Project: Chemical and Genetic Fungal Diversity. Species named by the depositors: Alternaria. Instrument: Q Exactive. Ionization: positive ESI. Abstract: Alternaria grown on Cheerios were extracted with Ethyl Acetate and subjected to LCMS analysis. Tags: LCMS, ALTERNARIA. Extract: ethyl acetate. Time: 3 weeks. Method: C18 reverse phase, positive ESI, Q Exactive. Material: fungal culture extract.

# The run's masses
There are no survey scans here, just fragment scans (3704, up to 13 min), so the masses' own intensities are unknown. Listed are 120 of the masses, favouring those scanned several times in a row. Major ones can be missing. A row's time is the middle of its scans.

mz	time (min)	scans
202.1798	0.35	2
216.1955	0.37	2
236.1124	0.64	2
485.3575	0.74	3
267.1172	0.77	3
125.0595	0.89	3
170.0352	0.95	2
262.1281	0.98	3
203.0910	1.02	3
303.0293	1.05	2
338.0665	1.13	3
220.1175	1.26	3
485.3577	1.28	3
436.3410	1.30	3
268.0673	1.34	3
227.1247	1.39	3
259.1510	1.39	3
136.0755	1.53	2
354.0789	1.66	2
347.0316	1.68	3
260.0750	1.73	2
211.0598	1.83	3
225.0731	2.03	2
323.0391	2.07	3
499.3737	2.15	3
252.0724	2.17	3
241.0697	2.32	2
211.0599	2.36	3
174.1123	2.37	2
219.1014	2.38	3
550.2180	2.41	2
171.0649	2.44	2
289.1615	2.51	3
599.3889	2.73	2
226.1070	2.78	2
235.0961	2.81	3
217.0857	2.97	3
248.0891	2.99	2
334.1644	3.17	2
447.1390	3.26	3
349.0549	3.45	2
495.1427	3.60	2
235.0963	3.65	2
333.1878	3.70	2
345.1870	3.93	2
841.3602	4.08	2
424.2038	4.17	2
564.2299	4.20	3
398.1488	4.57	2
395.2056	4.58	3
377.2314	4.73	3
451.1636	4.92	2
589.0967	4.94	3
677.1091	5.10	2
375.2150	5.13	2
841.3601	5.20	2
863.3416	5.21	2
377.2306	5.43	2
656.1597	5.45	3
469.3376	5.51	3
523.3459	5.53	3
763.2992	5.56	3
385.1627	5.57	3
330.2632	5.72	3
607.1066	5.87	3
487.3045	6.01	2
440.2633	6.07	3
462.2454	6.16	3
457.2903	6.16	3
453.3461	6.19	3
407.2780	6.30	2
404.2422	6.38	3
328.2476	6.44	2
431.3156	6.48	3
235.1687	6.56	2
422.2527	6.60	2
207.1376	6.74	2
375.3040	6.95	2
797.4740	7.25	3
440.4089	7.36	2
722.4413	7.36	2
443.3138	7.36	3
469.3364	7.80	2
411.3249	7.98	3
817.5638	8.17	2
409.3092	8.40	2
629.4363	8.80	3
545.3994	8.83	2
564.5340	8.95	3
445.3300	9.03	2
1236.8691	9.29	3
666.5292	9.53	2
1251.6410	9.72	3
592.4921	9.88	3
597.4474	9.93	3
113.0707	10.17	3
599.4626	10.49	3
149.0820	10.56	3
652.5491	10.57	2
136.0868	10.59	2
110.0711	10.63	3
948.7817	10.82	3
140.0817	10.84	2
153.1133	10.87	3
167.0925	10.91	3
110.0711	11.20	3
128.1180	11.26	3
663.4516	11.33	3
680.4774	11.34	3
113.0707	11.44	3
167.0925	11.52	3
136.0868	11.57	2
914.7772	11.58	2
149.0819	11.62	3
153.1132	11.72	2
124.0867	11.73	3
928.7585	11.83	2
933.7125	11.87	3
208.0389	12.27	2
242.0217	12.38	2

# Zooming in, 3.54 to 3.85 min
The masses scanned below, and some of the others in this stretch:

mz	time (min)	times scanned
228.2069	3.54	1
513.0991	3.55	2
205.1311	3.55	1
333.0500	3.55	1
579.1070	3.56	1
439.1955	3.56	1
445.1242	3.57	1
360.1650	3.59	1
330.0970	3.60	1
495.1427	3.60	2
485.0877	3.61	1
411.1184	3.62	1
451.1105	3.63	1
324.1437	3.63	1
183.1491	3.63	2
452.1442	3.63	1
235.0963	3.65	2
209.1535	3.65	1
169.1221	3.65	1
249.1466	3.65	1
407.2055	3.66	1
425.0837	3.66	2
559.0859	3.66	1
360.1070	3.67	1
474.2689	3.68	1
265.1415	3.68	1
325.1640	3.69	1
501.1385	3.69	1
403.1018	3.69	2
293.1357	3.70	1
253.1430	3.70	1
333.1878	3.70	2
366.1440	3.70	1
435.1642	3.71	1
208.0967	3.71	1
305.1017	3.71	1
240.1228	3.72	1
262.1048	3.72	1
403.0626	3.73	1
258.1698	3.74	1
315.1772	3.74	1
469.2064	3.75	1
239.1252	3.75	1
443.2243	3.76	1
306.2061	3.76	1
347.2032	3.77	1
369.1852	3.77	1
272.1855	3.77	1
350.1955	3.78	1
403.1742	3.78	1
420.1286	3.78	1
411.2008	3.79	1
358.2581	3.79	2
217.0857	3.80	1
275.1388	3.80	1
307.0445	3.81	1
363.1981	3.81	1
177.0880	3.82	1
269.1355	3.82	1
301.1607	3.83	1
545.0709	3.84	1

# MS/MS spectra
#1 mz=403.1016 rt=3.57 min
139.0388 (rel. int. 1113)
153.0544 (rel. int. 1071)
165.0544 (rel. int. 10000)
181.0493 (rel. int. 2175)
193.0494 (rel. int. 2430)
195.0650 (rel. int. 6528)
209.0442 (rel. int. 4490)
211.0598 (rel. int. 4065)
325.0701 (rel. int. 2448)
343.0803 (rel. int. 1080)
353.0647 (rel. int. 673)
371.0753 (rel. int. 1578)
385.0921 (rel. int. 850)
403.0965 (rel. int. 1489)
Composition C20H19O9+; not identified further. Confidence 1.00.
Annotated peaks: 385.0921: C20H17O8+; 371.0753: C19H15O8+; 353.0647: C19H13O7+; 343.0803: C18H15O7+; 325.0701: C18H13O6+; 211.0598: C10H11O5+; 209.0442: C10H9O5+; 195.0650: C10H11O4+; 193.0494: C10H9O4+; 181.0493: C9H9O4+; 165.0544: C9H9O3+; 153.0544: C8H9O3+; 139.0388: C7H7O3+

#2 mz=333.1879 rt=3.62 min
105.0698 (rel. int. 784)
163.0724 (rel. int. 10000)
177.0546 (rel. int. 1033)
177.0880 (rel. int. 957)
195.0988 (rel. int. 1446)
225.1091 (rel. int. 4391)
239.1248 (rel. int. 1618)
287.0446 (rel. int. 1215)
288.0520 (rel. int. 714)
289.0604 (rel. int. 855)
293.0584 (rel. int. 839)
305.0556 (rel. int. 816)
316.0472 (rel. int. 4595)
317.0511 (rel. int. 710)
Best ion formula, uncertain: C12H25N6O5+. Confidence 0.59.
Annotated peaks: 239.1248: C9H15N6O2+; 177.0880: C7H9N6+; 163.0724: C6H7N6+; 105.0698: C8H9+

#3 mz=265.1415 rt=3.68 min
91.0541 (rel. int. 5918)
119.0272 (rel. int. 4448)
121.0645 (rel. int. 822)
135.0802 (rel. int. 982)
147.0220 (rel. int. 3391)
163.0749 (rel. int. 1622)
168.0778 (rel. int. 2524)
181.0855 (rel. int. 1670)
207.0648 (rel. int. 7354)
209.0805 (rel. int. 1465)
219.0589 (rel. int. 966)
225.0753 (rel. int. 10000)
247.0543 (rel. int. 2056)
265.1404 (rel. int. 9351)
Best ion formula, uncertain: C13H22NaO4+. Another ion of the same compound would help confirm this. Some main peaks are unassigned, so the spectrum may be mixed.

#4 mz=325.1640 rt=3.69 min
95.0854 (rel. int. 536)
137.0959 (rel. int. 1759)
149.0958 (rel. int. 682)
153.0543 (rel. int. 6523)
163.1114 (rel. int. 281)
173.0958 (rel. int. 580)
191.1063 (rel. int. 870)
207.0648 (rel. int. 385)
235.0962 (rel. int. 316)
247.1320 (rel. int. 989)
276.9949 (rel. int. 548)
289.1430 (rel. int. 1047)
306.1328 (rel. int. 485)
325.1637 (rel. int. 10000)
Likely formula C17H24O6 ([M+H]+, ion C17H25O6+). Confidence 0.93.
Annotated peaks: 325.1637: precursor; 289.1430: C17H21O4+; 247.1320: C15H19O3+; 235.0962: C13H15O4+; 207.0648: C11H11O4+; 191.1063: C12H15O2+; 173.0958: C12H13O+; 163.1114: C11H15O+; 153.0543: C8H9O3+; 149.0958: C10H13O+; 137.0959: C9H13O+; 95.0854: C7H11+

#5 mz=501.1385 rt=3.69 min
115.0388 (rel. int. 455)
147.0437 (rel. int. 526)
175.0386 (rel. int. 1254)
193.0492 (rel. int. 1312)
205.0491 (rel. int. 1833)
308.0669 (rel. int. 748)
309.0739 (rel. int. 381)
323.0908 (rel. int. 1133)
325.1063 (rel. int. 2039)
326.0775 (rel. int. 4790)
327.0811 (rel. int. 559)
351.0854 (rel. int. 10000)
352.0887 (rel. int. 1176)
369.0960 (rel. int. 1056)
Likely formula C25H24O11 ([M+H]+, ion C25H25O11+). Confidence 0.75.
Annotated peaks: 369.0960: C20H17O7+; 351.0854: C20H15O6+; 326.0775: C18H14O6+•; 325.1063: C19H17O5+; 323.0908: C19H15O5+; 205.0491: C11H9O4+; 193.0492: C10H9O4+; 175.0386: C10H7O3+; 147.0437: C9H7O2+; 115.0388: C5H7O3+

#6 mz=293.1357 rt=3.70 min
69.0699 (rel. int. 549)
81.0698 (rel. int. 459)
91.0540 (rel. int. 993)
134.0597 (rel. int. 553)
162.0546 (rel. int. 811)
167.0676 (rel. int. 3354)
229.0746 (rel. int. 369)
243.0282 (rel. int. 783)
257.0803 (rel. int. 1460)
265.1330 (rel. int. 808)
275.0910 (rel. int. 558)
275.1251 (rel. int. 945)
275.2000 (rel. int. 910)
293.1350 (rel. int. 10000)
Best ion formula, uncertain: C14H22NaO5+. Confidence 0.61.
Annotated peaks: 293.1350: precursor; 275.1251: C14H20NaO4+; 167.0676: C7H12NaO3+; 91.0540: C7H7+; 81.0698: C6H9+; 69.0699: C5H9+

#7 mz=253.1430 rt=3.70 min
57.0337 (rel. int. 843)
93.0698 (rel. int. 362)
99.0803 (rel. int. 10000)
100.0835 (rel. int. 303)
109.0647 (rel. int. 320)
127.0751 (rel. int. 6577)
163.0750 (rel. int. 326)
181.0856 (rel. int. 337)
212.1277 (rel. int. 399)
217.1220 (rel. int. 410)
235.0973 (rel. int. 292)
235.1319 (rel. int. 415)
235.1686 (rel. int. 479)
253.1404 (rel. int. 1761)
Composition C14H21O4+; not identified further. Confidence 0.96.
Annotated peaks: 253.1404: precursor; 235.1319: C14H19O3+; 217.1220: C14H17O2+; 127.0751: C7H11O2+; 99.0803: C6H11O+; 57.0337: C3H5O+

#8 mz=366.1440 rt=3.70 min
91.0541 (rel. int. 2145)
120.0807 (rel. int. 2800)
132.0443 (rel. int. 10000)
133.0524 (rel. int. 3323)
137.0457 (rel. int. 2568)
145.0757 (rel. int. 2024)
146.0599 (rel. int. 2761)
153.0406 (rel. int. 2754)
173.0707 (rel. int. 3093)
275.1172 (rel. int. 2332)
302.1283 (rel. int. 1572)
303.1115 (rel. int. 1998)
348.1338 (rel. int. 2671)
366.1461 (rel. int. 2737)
Likely formula C20H19N3O4 ([M+H]+, ion C20H20N3O4+). Confidence 0.98. Likely class: Carboxylic acids and derivatives.
Annotated peaks: 366.1461: precursor; 348.1338: C20H18N3O3+; 303.1115: C19H15N2O2+; 302.1283: C19H16N3O+; 275.1172: C18H15N2O+; 173.0707: C10H9N2O+; 146.0599: C9H8NO+; 145.0757: C9H9N2+; 133.0524: C8H7NO+•; 132.0443: C8H6NO+; 120.0807: C8H10N+; 91.0541: C7H7+
Candidates for C20H19N3O4 [M+H]+, with the chance of each: Raistrickindole A, O=C1C(Cc2ccccc2)N=C(O)C2CC3(O)c4ccccc4NC3ON12 (0.29); 2R, 3R-dioxeto-Cyclo-(L-Trp-Phe), O=C1NC(CC23OOC2Nc2ccccc23)C(=O)NC1Cc1ccccc1 (0.09); something else (0.62)

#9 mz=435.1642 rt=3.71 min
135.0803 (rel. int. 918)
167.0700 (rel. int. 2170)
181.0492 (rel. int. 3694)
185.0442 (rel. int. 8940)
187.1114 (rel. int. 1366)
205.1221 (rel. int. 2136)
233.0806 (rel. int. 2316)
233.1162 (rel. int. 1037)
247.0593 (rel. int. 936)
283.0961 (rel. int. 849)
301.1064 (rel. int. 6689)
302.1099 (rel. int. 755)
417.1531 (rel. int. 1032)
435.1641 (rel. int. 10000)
Likely formula C22H26O9 ([M+H]+, ion C22H27O9+). Confidence 0.97.
Annotated peaks: 435.1641: precursor; 417.1531: C22H25O8+; 301.1064: C17H17O5+; 283.0961: C17H15O4+; 247.0593: C13H11O5+; 233.1162: C14H17O3+; 233.0806: C13H13O4+; 205.1221: C13H17O2+; 187.1114: C13H15O+; 185.0442: C8H9O5+; 181.0492: C9H9O4+; 167.0700: C9H11O3+; 135.0803: C9H11O+

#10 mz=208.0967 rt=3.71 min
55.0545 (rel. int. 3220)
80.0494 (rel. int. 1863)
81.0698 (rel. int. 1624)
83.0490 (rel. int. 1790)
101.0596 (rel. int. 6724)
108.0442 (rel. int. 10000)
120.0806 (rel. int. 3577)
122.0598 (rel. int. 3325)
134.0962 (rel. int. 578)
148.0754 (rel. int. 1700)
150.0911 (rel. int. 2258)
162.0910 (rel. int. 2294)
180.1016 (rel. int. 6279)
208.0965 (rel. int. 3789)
Composition C11H14NO3+; not identified further. Confidence 0.99.
Annotated peaks: 208.0965: precursor; 180.1016: C10H14NO2+; 162.0910: C10H12NO+; 150.0911: C9H12NO+; 148.0754: C9H10NO+; 134.0962: C9H12N+; 122.0598: C7H8NO+; 120.0806: C8H10N+; 108.0442: C6H6NO+; 101.0596: C5H9O2+; 83.0490: C5H7O+; 81.0698: C6H9+; 80.0494: C5H6N+; 55.0545: C4H7+

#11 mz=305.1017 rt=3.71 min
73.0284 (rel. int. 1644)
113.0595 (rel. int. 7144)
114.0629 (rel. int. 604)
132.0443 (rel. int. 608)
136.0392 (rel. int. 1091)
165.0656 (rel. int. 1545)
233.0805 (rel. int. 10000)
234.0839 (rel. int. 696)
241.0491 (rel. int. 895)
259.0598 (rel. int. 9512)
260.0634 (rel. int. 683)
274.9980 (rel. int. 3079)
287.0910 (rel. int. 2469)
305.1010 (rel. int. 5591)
Best ion formula, uncertain: C16H17O6+. Confidence 0.74.
Annotated peaks: 305.1010: precursor; 287.0910: C16H15O5+; 259.0598: C14H11O5+; 241.0491: C14H9O4+; 233.0805: C13H13O4+; 113.0595: C6H9O2+; 73.0284: C3H5O2+

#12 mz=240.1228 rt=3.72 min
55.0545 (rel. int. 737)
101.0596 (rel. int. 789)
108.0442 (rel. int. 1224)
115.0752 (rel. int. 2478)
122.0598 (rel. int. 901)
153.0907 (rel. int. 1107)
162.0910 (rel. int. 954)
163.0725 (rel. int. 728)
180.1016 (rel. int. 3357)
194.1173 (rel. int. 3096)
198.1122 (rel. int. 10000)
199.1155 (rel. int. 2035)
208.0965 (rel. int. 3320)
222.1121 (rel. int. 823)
Likely formula C12H17NO4 ([M+H]+, ion C12H18NO4+). Confidence 0.97.
Annotated peaks: 222.1121: C12H16NO3+; 208.0965: C11H14NO3+; 198.1122: C10H16NO3+; 194.1173: C11H16NO2+; 180.1016: C10H14NO2+; 162.0910: C10H12NO+; 153.0907: C9H13O2+; 122.0598: C7H8NO+; 115.0752: C6H11O2+; 108.0442: C6H6NO+; 101.0596: C5H9O2+; 55.0545: C4H7+

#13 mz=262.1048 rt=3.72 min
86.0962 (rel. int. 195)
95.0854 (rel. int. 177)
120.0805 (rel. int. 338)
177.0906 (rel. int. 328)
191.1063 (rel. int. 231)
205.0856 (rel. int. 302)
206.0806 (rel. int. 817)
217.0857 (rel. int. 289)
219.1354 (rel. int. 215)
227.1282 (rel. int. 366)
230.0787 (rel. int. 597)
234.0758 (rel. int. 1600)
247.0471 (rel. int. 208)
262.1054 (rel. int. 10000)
Appears at about the same time as scan 12, and together they fit one molecule, C12H17NO4, as [M+H]+ there and [M+Na]+ here. That would make the ion C12H17NNaO4+.
Annotated peaks: 262.1054: precursor; 230.0787: C11H13NNaO3+; 206.0806: C11H12NO3+; 205.0856: C12H13O3+; 191.1063: C12H15O2+; 177.0906: C11H13O2+; 120.0805: C8H10N+; 95.0854: C7H11+; 86.0962: C5H12N+
Candidates for C12H17NO4 [M+Na]+, with the chance of each: Dihydroisoflavipucine, Cc1cc2c(c(=O)[nH]1)OC(C(O)CC(C)C)O2 (0.12); something else (0.88)

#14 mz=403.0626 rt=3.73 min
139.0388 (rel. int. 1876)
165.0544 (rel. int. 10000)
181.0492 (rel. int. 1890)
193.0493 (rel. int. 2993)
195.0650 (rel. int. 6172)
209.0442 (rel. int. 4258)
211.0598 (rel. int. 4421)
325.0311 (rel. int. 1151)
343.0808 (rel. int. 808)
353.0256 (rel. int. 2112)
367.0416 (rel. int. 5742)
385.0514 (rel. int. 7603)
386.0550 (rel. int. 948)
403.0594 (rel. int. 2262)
Best ion formula, uncertain: C17H16NaO10+. Confidence 0.61.
Annotated peaks: 403.0594: precursor; 385.0514: C17H14NaO9+; 325.0311: C15H10NaO7+; 211.0598: C10H11O5+; 209.0442: C10H9O5+; 195.0650: C10H11O4+; 193.0493: C10H9O4+; 181.0492: C9H9O4+; 165.0544: C9H9O3+; 139.0388: C7H7O3+

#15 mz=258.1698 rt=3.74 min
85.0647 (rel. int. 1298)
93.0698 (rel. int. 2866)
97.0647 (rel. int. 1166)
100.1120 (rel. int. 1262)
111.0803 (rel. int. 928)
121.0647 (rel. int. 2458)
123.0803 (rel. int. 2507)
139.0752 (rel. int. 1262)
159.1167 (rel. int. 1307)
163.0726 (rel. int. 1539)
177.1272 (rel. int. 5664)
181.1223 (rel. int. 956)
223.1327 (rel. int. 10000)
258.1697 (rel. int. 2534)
Likely formula C13H20O4 ([M+NH4]+, ion C13H24NO4+). Confidence 0.95.
Annotated peaks: 258.1697: precursor; 223.1327: C13H19O3+; 181.1223: C11H17O2+; 177.1272: C12H17O+; 159.1167: C12H15+; 139.0752: C8H11O2+; 123.0803: C8H11O+; 121.0647: C8H9O+; 111.0803: C7H11O+; 97.0647: C6H9O+; 93.0698: C7H9+; 85.0647: C5H9O+

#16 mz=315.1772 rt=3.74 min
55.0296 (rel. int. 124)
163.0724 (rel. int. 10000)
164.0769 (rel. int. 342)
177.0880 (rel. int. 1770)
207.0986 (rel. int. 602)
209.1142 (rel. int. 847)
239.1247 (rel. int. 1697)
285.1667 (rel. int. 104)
Best ion formula, uncertain: C12H23N6O4+. Another ion of the same compound would help confirm this. Confidence 0.89.
Annotated peaks: 239.1247: C9H15N6O2+; 209.1142: C8H13N6O+; 163.0724: C6H7N6+

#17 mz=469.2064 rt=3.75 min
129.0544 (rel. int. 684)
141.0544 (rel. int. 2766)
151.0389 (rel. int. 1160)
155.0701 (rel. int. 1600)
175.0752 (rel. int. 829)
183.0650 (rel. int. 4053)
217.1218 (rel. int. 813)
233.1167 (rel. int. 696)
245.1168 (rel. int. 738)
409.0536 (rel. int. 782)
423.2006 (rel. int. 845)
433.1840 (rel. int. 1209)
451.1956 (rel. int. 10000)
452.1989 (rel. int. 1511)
Best ion formula, uncertain: C23H33O10+. Confidence 0.80.
Annotated peaks: 451.1956: C23H31O9+; 433.1840: C23H29O8+; 423.2006: C22H31O8+; 245.1168: C15H17O3+; 233.1167: C14H17O3+; 217.1218: C14H17O2+; 183.0650: C9H11O4+; 175.0752: C11H11O2+; 155.0701: C8H11O3+; 151.0389: C8H7O3+; 141.0544: C7H9O3+; 129.0544: C6H9O3+

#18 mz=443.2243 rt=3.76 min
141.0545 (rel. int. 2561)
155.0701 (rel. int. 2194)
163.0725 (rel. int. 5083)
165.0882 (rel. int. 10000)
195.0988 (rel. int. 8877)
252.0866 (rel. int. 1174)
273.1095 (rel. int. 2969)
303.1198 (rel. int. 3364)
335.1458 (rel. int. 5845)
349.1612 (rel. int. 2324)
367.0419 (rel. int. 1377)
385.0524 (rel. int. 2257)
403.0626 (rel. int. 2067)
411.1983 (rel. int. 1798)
Losses from the precursor: CH4O to 411.1983. Low-mass fragments fit 155.0701 C8H11O3+, 141.0545 C7H9O3+.

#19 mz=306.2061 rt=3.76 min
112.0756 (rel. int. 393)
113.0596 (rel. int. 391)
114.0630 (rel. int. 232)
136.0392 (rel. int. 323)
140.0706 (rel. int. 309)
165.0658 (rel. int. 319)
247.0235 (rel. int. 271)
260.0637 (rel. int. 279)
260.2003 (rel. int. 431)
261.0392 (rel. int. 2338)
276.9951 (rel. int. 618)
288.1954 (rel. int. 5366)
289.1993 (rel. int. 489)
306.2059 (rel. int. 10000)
Composition C18H28NO3+; not identified further. Confidence 0.94.
Annotated peaks: 306.2059: precursor; 288.1954: C18H26NO2+; 260.2003: C17H26NO+; 140.0706: C7H10NO2+; 136.0392: C7H6NO2+; 113.0596: C6H9O2+; 112.0756: C6H10NO+

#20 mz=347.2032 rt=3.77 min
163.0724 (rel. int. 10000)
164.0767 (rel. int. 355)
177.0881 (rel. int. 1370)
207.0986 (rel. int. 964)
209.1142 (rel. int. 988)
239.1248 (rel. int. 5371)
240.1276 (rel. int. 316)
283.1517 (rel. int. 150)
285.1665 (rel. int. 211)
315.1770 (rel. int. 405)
Tentatively COCNc1nc(N(COC)COC)nc(N(COC)COC)n1 (C13H26N6O5, [M+H]+). Confidence 0.69. Likely class: Triazines.
Annotated peaks: 315.1770: C12H23N6O4+; 177.0881: C7H9N6+; 163.0724: C6H7N6+
Candidates for C13H26N6O5 [M+H]+, with the chance of each: COCNc1nc(N(COC)COC)nc(N(COC)COC)n1 (0.69); something else (0.31)

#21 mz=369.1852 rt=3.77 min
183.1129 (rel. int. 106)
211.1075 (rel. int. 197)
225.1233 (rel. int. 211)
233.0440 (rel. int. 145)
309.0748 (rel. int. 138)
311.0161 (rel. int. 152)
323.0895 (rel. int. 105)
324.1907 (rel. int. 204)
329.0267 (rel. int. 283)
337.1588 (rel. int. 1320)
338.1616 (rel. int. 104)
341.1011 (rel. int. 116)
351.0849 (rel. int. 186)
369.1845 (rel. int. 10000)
Elutes with scan 20, and together they fit one molecule, C13H26N6O5, as [M+H]+ there and [M+Na]+ here. Tentatively COCNc1nc(N(COC)COC)nc(N(COC)COC)n1 (C13H26N6O5, [M+Na]+). Another ion of the same compound would help confirm this. Confidence 0.64.
Annotated peaks: 369.1845: precursor; 337.1588: C12H22N6NaO4+; 225.1233: C11H17N2O3+; 211.1075: C10H15N2O3+; 183.1129: C9H15N2O2+

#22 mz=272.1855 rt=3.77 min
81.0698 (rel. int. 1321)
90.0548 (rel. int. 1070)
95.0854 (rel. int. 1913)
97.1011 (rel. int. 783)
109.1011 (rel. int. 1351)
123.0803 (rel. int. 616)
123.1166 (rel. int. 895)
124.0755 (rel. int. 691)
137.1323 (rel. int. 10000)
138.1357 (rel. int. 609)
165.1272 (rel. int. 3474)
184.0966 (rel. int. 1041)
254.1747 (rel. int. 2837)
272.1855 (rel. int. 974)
Composition C14H26NO4+; not identified further. Confidence 0.99.
Annotated peaks: 272.1855: precursor; 254.1747: C14H24NO3+; 184.0966: C9H14NO3+; 165.1272: C11H17O+; 137.1323: C10H17+; 124.0755: C7H10NO+; 123.1166: C9H15+; 123.0803: C8H11O+; 109.1011: C8H13+; 97.1011: C7H13+; 95.0854: C7H11+; 90.0548: C3H8NO2+; 81.0698: C6H9+

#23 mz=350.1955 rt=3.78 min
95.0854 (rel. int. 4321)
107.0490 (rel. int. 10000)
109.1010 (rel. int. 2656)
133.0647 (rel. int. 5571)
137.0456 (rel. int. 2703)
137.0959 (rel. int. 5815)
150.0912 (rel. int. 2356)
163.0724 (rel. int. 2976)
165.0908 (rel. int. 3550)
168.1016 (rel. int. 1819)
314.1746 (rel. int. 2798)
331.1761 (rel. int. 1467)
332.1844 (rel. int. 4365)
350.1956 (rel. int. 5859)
Composition C19H28NO5+; not identified further. Confidence 1.00.
Annotated peaks: 350.1956: precursor; 332.1844: C19H26NO4+; 314.1746: C19H24NO3+; 168.1016: C9H14NO2+; 165.0908: C10H13O2+; 150.0912: C9H12NO+; 137.0959: C9H13O+; 133.0647: C9H9O+; 109.1010: C8H13+; 107.0490: C7H7O+; 95.0854: C7H11+

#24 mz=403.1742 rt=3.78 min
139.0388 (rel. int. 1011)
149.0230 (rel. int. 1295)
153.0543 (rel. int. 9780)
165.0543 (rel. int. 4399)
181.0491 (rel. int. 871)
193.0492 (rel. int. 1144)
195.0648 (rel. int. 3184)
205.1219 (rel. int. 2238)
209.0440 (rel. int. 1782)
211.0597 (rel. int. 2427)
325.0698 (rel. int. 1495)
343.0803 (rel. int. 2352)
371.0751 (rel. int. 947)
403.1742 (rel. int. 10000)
Likely formula C22H26O7 ([M+H]+, ion C22H27O7+). Confidence 0.91.
Annotated peaks: 403.1742: precursor; 211.0597: C10H11O5+; 209.0440: C10H9O5+; 205.1219: C13H17O2+; 195.0648: C10H11O4+; 193.0492: C10H9O4+; 181.0491: C9H9O4+; 165.0543: C9H9O3+; 153.0543: C8H9O3+; 149.0230: C8H5O3+; 139.0388: C7H7O3+

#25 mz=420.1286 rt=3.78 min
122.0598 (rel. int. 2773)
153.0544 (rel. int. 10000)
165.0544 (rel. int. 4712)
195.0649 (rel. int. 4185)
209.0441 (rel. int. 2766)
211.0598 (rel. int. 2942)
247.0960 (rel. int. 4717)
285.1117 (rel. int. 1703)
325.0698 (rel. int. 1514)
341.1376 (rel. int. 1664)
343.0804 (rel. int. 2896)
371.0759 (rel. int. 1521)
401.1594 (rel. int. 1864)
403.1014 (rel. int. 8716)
Composition C20H22NO9+; not identified further. Confidence 0.98.
Annotated peaks: 403.1014: C20H19O9+; 371.0759: C19H15O8+; 343.0804: C18H15O7+; 325.0698: C18H13O6+; 285.1117: C17H17O4+; 247.0960: C14H15O4+; 211.0598: C10H11O5+; 209.0441: C10H9O5+; 195.0649: C10H11O4+; 165.0544: C9H9O3+; 153.0544: C8H9O3+

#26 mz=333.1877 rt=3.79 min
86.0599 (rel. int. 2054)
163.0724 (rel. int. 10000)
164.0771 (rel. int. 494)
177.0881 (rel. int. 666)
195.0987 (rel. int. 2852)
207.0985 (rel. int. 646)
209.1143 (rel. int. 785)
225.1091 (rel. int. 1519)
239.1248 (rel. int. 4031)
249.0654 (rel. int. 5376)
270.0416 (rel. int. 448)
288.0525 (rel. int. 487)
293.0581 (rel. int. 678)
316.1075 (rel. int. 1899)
Likely formula C12H24N6O5 ([M+H]+, ion C12H25N6O5+). Confidence 0.88.
Annotated peaks: 239.1248: C9H15N6O2+; 177.0881: C7H9N6+; 163.0724: C6H7N6+; 86.0599: C4H8NO+
Candidates for C12H24N6O5 [M+H]+, with the chance of each: COCN(COC)c1nc(NCO)nc(N(COC)COC)n1 (0.47); COCNc1nc(N(CO)COC)nc(N(COC)COC)n1 (0.30); something else (0.23)

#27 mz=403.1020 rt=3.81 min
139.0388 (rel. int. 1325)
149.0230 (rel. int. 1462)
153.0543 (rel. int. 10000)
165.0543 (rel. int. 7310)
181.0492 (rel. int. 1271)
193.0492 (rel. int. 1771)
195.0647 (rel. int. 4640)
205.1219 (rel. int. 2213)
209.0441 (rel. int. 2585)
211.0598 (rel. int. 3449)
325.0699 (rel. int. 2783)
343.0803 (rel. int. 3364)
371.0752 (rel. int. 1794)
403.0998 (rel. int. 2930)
Likely formula C20H18O9 ([M+H]+, ion C20H19O9+). Confidence 0.93.
Annotated peaks: 403.0998: precursor; 371.0752: C19H15O8+; 343.0803: C18H15O7+; 325.0699: C18H13O6+; 211.0598: C10H11O5+; 209.0441: C10H9O5+; 195.0647: C10H11O4+; 193.0492: C10H9O4+; 181.0492: C9H9O4+; 165.0543: C9H9O3+; 153.0543: C8H9O3+; 149.0230: C8H5O3+; 139.0388: C7H7O3+

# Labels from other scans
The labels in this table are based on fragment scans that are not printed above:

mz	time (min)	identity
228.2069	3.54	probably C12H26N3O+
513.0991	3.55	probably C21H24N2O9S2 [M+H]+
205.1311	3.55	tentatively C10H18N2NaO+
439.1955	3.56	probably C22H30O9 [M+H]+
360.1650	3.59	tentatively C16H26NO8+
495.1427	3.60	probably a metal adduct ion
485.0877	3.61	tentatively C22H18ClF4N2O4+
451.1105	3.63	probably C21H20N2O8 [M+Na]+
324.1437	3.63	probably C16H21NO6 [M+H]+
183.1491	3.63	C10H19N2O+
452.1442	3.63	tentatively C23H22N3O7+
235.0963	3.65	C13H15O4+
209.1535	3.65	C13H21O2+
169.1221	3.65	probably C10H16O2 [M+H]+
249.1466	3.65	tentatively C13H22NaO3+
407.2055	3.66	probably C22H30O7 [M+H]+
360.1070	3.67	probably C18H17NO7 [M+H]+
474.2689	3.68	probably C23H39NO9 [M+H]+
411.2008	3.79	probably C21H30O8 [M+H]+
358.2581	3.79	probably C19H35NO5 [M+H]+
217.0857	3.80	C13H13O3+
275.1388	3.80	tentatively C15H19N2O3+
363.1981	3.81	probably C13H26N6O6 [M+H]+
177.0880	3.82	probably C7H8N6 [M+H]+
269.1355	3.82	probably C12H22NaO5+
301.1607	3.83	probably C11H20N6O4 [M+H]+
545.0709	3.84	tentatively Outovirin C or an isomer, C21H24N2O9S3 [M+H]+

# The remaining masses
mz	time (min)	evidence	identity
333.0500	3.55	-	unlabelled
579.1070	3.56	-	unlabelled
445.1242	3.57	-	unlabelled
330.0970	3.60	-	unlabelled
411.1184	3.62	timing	probably [M+H-H2O]+ of the molecule that gives 451.1105 (C21H20N2O8)
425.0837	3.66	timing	probably [M+Na]+ of the molecule that gives 403.1018 (C20H18O9)
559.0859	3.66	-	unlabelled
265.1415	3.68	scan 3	tentatively C13H22NaO4+ (the spectrum may be mixed)
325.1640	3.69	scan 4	probably C17H24O6 [M+H]+
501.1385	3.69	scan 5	probably C25H24O11 [M+H]+
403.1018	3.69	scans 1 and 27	probably C20H18O9 [M+H]+
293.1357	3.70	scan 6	tentatively C14H22NaO5+
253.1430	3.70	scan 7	C14H21O4+
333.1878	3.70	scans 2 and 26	probably C12H24N6O5 [M+H]+
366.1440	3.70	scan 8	probably C20H19N3O4 [M+H]+
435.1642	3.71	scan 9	probably C22H26O9 [M+H]+
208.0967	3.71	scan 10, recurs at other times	C11H14NO3+ (perhaps background, or a peak's tail)
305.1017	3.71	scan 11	tentatively C16H17O6+
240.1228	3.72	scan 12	probably C12H17NO4 [M+H]+
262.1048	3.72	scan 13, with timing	probably [M+Na]+ of the molecule that gives 240.1228 (C12H17NO4)
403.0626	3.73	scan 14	tentatively C17H16NaO10+
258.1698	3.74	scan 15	probably C13H20O4 [M+NH4]+
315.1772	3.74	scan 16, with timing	probably [M+H-H2O]+ of the molecule that gives 333.1878 (C12H24N6O5)
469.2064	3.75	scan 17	tentatively C23H33O10+
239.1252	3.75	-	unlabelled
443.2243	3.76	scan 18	unlabelled
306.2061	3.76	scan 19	C18H28NO3+
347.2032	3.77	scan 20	tentatively COCNc1nc(N(COC)COC)nc(N(COC)COC)n1, C13H26N6O5 [M+H]+, usually a lab contaminant
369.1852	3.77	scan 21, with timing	probably [M+Na]+ of the molecule that gives 347.2032 (tentatively COCNc1nc(N(COC)COC)nc(N(COC)COC)n1), usually a lab contaminant
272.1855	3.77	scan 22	C14H26NO4+
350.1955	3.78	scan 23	C19H28NO5+
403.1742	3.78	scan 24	probably C22H26O7 [M+H]+
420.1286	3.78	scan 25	C20H22NO9+
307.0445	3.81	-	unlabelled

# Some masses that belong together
- At 3.63 min, 2 masses probably come from one molecule, C21H20N2O8: 451.1105 [M+Na]+ and 411.1184 [M+H-H2O]+.
- At 3.69 min, 2 masses probably come from one molecule, C20H18O9: 403.1018 [M+H]+ and 425.0837 [M+Na]+.
- At 3.70 min, 2 masses probably come from one molecule, C12H24N6O5: 333.1878 [M+H]+ and 315.1772 [M+H-H2O]+.
- At 3.72 min, 2 masses probably come from one molecule, C12H17NO4: 240.1228 [M+H]+ and 262.1048 [M+Na]+.
- At 3.77 min, 2 masses probably come from one molecule, tentatively COCNc1nc(N(COC)COC)nc(N(COC)COC)n1 (C13H26N6O5), usually a lab contaminant: 347.2032 [M+H]+ and 369.1852 [M+Na]+.